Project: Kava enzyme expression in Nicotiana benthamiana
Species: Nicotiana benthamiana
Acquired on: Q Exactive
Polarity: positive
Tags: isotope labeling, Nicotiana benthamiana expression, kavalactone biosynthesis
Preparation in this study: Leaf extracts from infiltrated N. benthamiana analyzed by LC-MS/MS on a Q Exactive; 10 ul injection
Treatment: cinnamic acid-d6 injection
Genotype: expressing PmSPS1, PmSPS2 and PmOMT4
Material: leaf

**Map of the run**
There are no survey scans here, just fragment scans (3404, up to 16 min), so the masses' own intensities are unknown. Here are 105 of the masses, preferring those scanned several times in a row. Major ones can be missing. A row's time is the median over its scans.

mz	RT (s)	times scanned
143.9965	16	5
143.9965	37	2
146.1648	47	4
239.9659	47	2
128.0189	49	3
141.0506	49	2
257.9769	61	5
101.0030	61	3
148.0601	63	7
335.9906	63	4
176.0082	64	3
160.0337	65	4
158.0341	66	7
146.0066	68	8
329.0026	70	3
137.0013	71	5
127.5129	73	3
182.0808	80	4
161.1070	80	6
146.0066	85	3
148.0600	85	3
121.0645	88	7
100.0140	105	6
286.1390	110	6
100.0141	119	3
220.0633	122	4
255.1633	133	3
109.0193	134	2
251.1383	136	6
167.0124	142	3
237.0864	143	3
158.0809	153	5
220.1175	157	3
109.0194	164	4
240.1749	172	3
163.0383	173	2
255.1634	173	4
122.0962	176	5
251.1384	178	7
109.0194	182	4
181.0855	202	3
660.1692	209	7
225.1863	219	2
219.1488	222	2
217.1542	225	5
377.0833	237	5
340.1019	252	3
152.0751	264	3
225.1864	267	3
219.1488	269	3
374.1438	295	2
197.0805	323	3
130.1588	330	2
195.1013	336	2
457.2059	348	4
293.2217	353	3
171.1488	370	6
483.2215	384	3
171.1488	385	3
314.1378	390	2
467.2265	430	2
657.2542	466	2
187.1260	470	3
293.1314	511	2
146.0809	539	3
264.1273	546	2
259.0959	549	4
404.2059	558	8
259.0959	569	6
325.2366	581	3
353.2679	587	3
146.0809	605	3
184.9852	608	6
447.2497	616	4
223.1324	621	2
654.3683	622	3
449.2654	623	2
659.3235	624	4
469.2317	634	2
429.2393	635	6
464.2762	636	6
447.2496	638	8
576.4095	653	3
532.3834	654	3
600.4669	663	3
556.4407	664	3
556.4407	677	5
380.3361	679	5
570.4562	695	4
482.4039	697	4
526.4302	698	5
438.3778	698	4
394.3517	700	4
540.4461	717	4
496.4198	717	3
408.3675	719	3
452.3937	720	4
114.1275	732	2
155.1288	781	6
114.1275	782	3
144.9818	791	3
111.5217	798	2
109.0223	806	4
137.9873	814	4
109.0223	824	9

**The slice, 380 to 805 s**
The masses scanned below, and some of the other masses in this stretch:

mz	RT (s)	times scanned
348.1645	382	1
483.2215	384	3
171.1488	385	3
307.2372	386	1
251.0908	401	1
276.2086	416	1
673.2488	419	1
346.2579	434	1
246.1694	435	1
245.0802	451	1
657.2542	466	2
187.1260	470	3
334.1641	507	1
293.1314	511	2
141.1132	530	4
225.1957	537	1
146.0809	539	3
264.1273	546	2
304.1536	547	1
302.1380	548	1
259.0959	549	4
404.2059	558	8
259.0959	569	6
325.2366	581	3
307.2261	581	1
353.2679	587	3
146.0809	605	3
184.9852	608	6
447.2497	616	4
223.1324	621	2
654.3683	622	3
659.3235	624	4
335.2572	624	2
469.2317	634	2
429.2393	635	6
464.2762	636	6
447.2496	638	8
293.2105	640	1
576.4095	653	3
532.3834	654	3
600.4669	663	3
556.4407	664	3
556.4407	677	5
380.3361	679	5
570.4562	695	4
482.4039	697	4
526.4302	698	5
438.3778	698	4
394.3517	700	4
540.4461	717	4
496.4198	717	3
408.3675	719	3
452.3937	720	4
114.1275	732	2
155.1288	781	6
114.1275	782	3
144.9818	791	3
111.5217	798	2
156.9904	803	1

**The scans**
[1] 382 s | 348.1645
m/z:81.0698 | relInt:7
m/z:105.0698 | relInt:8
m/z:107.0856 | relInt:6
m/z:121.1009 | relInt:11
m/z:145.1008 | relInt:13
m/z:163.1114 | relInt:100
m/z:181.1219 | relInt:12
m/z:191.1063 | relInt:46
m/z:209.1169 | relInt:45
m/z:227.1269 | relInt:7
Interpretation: Ion C15H26NO8+, likely [M+NH4]+ of C15H22O8; structure open. (p = 0.95).
Fragment ions:
- 227.1269 C12H19O4+ (C3H7NO4 lost)
- 209.1169 C12H17O3+ (C3H9NO5 lost)
- 191.1063 C12H15O2+
- 181.1219 C11H17O2+ (C4H9NO6 lost)
- 163.1114 C11H15O+ (C4H11NO7 lost)
- 145.1008 C11H13+
- 121.1009 C9H13+
- 107.0856 C8H11+
- 105.0698 C8H9+
- 81.0698 C6H9+

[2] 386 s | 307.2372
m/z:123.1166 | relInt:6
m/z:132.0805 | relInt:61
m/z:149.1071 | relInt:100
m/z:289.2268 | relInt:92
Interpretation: Ion C18H31N2O2+, likely [M+H]+ of C18H30N2O2; structure open. (p = 0.98). Class: Pyridines and derivatives.
Fragment ions:
- 289.2268 C18H29N2O+ (H2O lost)
- 149.1071 C9H13N2+ (C9H18O2 lost)
- 132.0805 C9H10N+ (C9H21NO2 lost)
- 123.1166 C9H15+ (C9H16N2O2 lost)
Candidates for C18H30N2O2 [M+H]+, with the chance of each:
- CC(C)CCCCCC(=O)NCCCC(O)c1cccnc1 (in silico): 16%
- CCCCCCCCC(=O)NCCCC(O)c1cccnc1 (in silico): 3%
- something else: 81%

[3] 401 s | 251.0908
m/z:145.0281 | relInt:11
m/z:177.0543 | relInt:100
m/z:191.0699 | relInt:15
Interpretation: Ion C13H15O5+, likely [M+H]+ of C13H14O5; structure open. (p = 0.97). Class: Cinnamic acids and derivatives.
Fragment ions:
- 191.0699 C11H11O3+ (C2H4O2 lost)
- 177.0543 C10H9O3+ (C3H6O2 lost)
- 145.0281 C9H5O2+ (C4H10O3 lost)
Candidates for C13H14O5 [M+H]+, with the chance of each:
- COC(=O)CC(=O)C=Cc1ccc(O)c(OC)c1 (in silico): 14%
- COc1cc(C=CC(=O)C(C)C(=O)O)ccc1O (in silico): 7%
- something else: 79%

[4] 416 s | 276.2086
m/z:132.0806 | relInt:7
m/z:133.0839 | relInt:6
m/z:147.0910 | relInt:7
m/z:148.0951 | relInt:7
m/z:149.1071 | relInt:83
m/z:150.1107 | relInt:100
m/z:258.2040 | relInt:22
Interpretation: By mass alone: 149.1071 C9H13N2+, 132.0806 C9H10N+. No confident formula. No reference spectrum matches.

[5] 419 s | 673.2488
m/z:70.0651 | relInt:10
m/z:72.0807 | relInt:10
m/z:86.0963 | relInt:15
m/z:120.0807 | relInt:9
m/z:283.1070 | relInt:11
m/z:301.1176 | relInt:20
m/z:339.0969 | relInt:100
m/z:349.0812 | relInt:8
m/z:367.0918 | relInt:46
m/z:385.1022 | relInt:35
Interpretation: Ion C35H37N4O10+, likely [M+H]+ of C35H36N4O10; structure open. (p = 0.91). Class: Tetrapyrroles and derivatives.
Fragment ions:
- 385.1022 C19H17N2O7+
- 367.0918 C19H15N2O6+
- 349.0812 C19H13N2O5+
- 339.0969 C18H15N2O5+
- 301.1176 C16H17N2O4+
- 283.1070 C16H15N2O3+
- 120.0807 C8H10N+
- 86.0963 C5H12N+
- 72.0807 C4H10N+
- 70.0651 C4H8N+

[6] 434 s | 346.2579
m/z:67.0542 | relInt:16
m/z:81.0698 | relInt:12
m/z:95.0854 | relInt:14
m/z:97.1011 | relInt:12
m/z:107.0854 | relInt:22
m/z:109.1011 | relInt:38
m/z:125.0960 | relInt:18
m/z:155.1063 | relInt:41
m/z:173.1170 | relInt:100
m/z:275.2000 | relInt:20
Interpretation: Ion C18H36NO5+, likely [M+NH4]+ of C18H32O5; structure open. (p = 0.84).
Fragment ions:
- 275.2000 C18H27O2+
- 173.1170 C9H17O3+ (C9H19NO2 lost)
- 155.1063 C9H15O2+ (C9H21NO3 lost)
- 125.0960 C8H13O+
- 109.1011 C8H13+
- 107.0854 C8H11+
- 97.1011 C7H13+
- 95.0854 C7H11+
- 81.0698 C6H9+
- 67.0542 C5H7+

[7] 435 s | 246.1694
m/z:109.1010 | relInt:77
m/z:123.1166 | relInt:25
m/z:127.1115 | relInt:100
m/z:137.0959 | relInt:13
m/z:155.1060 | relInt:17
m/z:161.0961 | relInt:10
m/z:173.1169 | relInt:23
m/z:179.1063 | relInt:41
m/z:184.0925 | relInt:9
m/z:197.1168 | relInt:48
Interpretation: Ion C12H24NO4+, likely [M+NH4]+ of C12H20O4; structure open. (p = 0.99).
Fragment ions:
- 197.1168 C11H17O3+
- 179.1063 C11H15O2+
- 173.1169 C9H17O3+ (C3H7NO lost)
- 161.0961 C11H13O+
- 155.1060 C9H15O2+ (C3H9NO2 lost)
- 137.0959 C9H13O+
- 127.1115 C8H15O+ (C4H9NO3 lost)
- 123.1166 C9H15+ (C3H9NO4 lost)
- 109.1010 C8H13+ (C4H11NO4 lost)

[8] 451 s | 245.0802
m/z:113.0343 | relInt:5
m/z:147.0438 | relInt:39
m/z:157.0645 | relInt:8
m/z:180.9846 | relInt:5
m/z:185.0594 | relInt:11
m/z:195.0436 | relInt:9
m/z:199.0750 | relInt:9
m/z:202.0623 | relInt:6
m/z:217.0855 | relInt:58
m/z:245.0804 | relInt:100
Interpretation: Level 2: 6-[2-(4-Hydroxyphenyl)ethenyl]-4-methoxypyran-2-one | C14H12O4 | [M+H]+ | COc1cc(C=Cc2ccc(O)cc2)oc(=O)c1.
Fragment ions:
- 245.0804 C14H13O4+ precursor
- 217.0855 C13H13O3+ (CO lost)
- 202.0623 C12H10O3+•
- 199.0750 C13H11O2+ (CH2O2 lost)
- 195.0436 C13H7O2+
- 185.0594 C12H9O2+ (C2H4O2 lost)
- 157.0645 C11H9O+ (C3H4O3 lost)
- 147.0438 C9H7O2+ (C5H6O2 lost)

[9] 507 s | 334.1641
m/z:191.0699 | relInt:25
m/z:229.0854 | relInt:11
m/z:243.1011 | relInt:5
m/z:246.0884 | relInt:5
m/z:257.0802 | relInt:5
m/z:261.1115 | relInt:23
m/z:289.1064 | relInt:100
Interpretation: The ion is C18H24NO5+. (p = 0.99).
Fragment ions:
- 289.1064 C16H17O5+ (C2H7N lost)
- 261.1115 C15H17O4+ (C3H7NO lost)
- 257.0802 C15H13O4+
- 243.1011 C15H15O3+ (C3H9NO2 lost)
- 229.0854 C14H13O3+ (C4H11NO2 lost)
- 191.0699 C11H11O3+ (C7H13NO2 lost)

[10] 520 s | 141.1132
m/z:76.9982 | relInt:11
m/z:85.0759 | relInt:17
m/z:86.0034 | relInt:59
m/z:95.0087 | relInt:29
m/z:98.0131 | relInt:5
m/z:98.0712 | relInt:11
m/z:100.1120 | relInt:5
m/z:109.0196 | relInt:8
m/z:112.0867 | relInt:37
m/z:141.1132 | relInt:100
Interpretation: Ion C6H13N4+, likely [M+H]+ of C6H12N4; structure open.

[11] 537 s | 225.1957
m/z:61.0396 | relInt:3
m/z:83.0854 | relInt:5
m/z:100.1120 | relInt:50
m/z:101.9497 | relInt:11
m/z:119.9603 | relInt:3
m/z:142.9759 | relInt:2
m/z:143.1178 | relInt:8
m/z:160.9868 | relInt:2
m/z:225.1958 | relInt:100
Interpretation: C13H24N2O, seen as [M+H]+; assigned to Dicyclohexylurea, O=C(NC1CCCCC1)NC1CCCCC1. (p = 0.95).
Fragment ions:
- 225.1958 C13H25N2O+ precursor
- 143.1178 C7H15N2O+ (*NC(=O)NC1CCCCC1)
- 100.1120 C6H14N+ (*NC1CCCCC1)
- 83.0854 C6H11+ (*C1CCCCC1)
Candidates for C13H24N2O [M+H]+, with the chance of each:
- Dicyclohexylurea, O=C(NC1CCCCC1)NC1CCCCC1: 95%
- something else: 5%

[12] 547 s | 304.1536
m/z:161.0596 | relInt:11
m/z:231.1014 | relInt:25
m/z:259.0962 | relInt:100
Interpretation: The ion is C17H22NO4+. (p = 0.99).
Fragment ions:
- 259.0962 C15H15O4+ (C2H7N lost)
- 231.1014 C14H15O3+ (C3H7NO lost)
- 161.0596 C10H9O2+ (C7H13NO2 lost)

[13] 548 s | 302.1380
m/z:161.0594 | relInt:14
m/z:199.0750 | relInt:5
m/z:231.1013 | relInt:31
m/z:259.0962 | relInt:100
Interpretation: The ion is C17H20NO4+. (p = 1.00).
Fragment ions:
- 259.0962 C15H15O4+ (C2H5N lost)
- 231.1013 C14H15O3+ (C3H5NO lost)
- 199.0750 C13H11O2+ (C4H9NO2 lost)
- 161.0594 C10H9O2+ (C7H11NO2 lost)

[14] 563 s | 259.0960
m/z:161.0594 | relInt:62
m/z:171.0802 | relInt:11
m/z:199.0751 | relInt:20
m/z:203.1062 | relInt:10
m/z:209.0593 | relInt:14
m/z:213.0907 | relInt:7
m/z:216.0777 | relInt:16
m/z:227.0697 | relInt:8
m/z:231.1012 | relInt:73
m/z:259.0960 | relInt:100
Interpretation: C15H14O4, seen as [M+H]+. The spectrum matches Yangonin, O(C)c1cc(C=Cc2ccc(OC)cc2)oc(=O)c1 (MSI level 2).
Fragment ions:
- 259.0960 C15H15O4+ precursor
- 231.1012 C14H15O3+ (CO lost)
- 227.0697 C14H11O3+ (CH4O lost)
- 216.0777 C13H12O3+•
- 213.0907 C14H13O2+ (CH2O2 lost)
- 209.0593 C14H9O2+
- 203.1062 C13H15O2+ (C2O2 lost)
- 199.0751 C13H11O2+ (C2H4O2 lost)
- 171.0802 C12H11O+ (C3H4O3 lost)
- 161.0594 C10H9O2+ (C5H6O2 lost)

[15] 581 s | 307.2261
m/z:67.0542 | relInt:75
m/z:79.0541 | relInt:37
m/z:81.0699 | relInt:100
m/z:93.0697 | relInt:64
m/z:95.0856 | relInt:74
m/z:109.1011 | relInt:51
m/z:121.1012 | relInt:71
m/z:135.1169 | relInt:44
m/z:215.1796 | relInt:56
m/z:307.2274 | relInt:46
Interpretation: The ion is C19H31O3+. (p = 1.00).
Fragment ions:
- 307.2274 C19H31O3+ precursor
- 215.1796 C16H23+ (C3H8O3 lost)
- 135.1169 C10H15+ (C9H16O3 lost)
- 121.1012 C9H13+ (C10H18O3 lost)
- 109.1011 C8H13+ (C11H18O3 lost)
- 95.0856 C7H11+
- 93.0697 C7H9+
- 81.0699 C6H9+
- 79.0541 C6H7+
- 67.0542 C5H7+

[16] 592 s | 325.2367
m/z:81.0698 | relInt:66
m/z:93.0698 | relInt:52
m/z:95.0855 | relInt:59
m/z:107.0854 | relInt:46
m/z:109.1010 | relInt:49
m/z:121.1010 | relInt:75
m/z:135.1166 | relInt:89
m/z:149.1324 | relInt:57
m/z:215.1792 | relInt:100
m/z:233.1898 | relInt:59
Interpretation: Probably MG 16:3, C19H32O4, as [M+H]+. (p = 0.88).
Fragment ions:
- 233.1898 C16H25O+ (C3H8O3 lost)
- 215.1792 C16H23+
- 149.1324 C11H17+ (C8H16O4 lost)
- 135.1166 C10H15+ (C9H18O4 lost)
- 121.1010 C9H13+
- 109.1010 C8H13+
- 107.0854 C8H11+
- 95.0855 C7H11+
- 93.0698 C7H9+
- 81.0698 C6H9+

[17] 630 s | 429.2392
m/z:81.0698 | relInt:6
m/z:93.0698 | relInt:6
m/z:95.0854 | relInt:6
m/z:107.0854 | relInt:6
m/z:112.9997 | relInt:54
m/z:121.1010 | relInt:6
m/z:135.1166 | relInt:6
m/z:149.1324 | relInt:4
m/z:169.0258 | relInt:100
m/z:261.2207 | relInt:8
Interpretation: Best ion formula, uncertain: C22H38O6P+. This ion alone may not settle the call. (p = 0.74).
Fragment ions:
- 261.2207 C18H29O+ (C4H9O5P lost)
- 169.0258 C4H10O5P+
- 149.1324 C11H17+
- 135.1166 C10H15+
- 121.1010 C9H13+
- 112.9997 CH6O4P+
- 107.0854 C8H11+
- 95.0854 C7H11+
- 93.0698 C7H9+
- 81.0698 C6H9+

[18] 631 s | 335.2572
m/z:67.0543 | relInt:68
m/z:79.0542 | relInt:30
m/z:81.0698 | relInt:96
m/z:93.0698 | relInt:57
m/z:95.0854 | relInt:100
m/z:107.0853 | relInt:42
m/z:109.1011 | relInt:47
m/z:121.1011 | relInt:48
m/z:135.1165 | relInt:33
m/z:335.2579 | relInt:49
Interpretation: The ion is C21H35O3+. (p = 1.00).
Fragment ions:
- 335.2579 C21H35O3+ precursor
- 135.1165 C10H15+
- 121.1011 C9H13+
- 109.1011 C8H13+
- 107.0853 C8H11+
- 95.0854 C7H11+
- 93.0698 C7H9+
- 81.0698 C6H9+
- 79.0542 C6H7+
- 67.0543 C5H7+

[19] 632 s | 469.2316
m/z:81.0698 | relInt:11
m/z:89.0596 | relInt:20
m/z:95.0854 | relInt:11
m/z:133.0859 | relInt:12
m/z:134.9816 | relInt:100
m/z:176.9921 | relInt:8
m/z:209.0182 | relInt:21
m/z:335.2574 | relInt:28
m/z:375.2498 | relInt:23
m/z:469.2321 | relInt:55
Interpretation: Ion C22H39NaO7P+, likely [M+Na]+ of C22H39O7P; structure open. (p = 0.99).
Fragment ions:
- 469.2321 C22H39NaO7P+ precursor
- 375.2498 C21H36NaO4+ (CH3O3P lost)
- 335.2574 C21H35O3+ (CH4NaO4P lost)
- 209.0182 C4H11NaO6P+
- 176.9921 C3H7NaO5P+
- 134.9816 CH5NaO4P+
- 133.0859 C6H13O3+
- 95.0854 C7H11+
- 89.0596 C4H9O2+
- 81.0698 C6H9+
Candidates for C22H39O7P [M+Na]+, with the chance of each:
- CCC=CCC=CCC=CCCCCCCCC(=O)OCC(O)COP(=O)(O)OC (in silico): 14%
- CCC=CCC=CCC=CCCCCCCCC(=O)OC(CO)COP(=O)(O)OC (in silico): 3%
- something else: 83%

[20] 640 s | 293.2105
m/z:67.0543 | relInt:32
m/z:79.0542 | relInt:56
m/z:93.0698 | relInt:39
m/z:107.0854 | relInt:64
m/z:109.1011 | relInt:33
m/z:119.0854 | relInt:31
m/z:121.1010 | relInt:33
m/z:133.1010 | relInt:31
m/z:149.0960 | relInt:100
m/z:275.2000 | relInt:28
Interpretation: The ion is C18H29O3+. Possibly formed in the source. (p = 1.00).
Fragment ions:
- 275.2000 C18H27O2+ (H2O lost)
- 149.0960 C10H13O+ (C8H16O2 lost)
- 133.1010 C10H13+ (C8H16O3 lost)
- 121.1010 C9H13+ (C9H16O3 lost)
- 119.0854 C9H11+ (C9H18O3 lost)
- 109.1011 C8H13+ (C10H16O3 lost)
- 107.0854 C8H11+ (C10H18O3 lost)
- 93.0698 C7H9+
- 79.0542 C6H7+
- 67.0543 C5H7+

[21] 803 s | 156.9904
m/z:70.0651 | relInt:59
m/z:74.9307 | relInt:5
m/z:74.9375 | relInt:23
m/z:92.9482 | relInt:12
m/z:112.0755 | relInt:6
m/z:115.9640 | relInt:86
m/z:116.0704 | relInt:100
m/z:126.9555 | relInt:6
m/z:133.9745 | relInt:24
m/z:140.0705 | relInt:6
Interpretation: No confident formula. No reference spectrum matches.

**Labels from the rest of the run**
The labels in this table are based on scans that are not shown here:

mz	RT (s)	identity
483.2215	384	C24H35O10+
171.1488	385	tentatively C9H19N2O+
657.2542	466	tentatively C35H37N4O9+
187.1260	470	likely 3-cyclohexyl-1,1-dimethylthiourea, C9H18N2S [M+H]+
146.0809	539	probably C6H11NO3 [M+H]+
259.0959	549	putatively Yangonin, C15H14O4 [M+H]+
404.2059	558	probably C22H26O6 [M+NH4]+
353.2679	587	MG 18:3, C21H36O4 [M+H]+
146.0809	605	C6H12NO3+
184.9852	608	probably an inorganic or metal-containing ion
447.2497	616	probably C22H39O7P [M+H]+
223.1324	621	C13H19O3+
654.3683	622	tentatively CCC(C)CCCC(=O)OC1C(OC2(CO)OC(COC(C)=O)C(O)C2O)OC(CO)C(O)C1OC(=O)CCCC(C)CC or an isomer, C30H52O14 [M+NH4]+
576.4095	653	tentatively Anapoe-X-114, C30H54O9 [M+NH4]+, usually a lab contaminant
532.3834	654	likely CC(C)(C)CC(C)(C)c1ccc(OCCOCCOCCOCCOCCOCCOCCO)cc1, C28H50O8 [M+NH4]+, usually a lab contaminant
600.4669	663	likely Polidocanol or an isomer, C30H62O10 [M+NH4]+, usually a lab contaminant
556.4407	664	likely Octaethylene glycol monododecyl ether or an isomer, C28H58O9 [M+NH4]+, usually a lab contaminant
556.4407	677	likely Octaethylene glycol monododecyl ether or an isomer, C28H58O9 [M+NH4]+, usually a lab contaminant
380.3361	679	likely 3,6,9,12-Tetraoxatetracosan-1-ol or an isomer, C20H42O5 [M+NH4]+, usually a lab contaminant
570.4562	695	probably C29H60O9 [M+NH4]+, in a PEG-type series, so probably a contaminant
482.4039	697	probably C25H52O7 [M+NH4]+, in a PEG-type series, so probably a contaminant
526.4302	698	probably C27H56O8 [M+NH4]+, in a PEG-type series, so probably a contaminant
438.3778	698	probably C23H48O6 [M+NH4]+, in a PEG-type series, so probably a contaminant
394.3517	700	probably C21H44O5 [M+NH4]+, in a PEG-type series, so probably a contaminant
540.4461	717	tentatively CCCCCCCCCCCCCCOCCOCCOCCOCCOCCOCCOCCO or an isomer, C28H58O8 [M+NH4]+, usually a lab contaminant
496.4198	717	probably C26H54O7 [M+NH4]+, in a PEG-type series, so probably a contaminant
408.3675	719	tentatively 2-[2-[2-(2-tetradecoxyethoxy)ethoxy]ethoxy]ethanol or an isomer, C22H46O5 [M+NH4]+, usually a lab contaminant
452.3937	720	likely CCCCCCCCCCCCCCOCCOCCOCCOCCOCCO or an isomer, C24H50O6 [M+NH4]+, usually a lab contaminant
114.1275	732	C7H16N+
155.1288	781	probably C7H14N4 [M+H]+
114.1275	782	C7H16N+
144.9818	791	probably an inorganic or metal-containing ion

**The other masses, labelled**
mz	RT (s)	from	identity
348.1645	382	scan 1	probably C15H22O8 [M+NH4]+
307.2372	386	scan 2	probably C18H30N2O2 [M+H]+
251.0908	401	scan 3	probably C13H14O5 [M+H]+
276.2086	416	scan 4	unlabelled
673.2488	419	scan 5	probably C35H36N4O10 [M+H]+
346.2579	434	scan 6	probably C18H32O5 [M+NH4]+
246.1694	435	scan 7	probably C12H20O4 [M+NH4]+
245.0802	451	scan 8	putatively 6-[2-(4-Hydroxyphenyl)ethenyl]-4-methoxypyran-2-one, C14H12O4 [M+H]+
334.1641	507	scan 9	C18H24NO5+
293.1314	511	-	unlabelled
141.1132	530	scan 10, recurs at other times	probably C6H12N4 [M+H]+ (perhaps background, or a peak's tail)
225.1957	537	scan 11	Dicyclohexylurea, C13H24N2O [M+H]+, usually a lab contaminant
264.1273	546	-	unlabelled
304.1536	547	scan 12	C17H22NO4+
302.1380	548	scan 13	C17H20NO4+
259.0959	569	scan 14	putatively Yangonin, C15H14O4 [M+H]+
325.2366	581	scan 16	likely MG 16:3, C19H32O4 [M+H]+
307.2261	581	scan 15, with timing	probably [M+H-H2O]+ of the molecule that gives 325.2366 (likely MG 16:3)
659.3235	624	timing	probably [M+Na]+ of the molecule that gives 654.3683 (C30H52O14)
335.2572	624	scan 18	C21H35O3+
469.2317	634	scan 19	probably C22H39O7P [M+Na]+
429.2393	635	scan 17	tentatively C22H38O6P+
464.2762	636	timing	probably [M+NH4]+ of the molecule that gives 469.2317 (C22H39O7P)
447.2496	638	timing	probably [M+H]+ of the molecule that gives 469.2317 (C22H39O7P)
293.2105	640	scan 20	C18H29O3+
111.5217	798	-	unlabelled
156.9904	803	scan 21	unlabelled

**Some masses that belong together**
- At 581 s, 2 masses probably come from one molecule, likely MG 16:3 (C19H32O4): 325.2366 [M+H]+ and 307.2261 [M+H-H2O]+.
- At 622 s, 2 masses probably come from one molecule, tentatively CCC(C)CCCC(=O)OC1C(OC2(CO)OC(COC(C)=O)C(O)C2O)OC(CO)C(O)C1OC(=O)CCCC(C)CC or an isomer (C30H52O14): 654.3683 [M+NH4]+ and 659.3235 [M+Na]+.
- At 634 s, 3 masses probably come from one molecule, C22H39O7P: 469.2317 [M+Na]+, 447.2496 [M+H]+ and 464.2762 [M+NH4]+.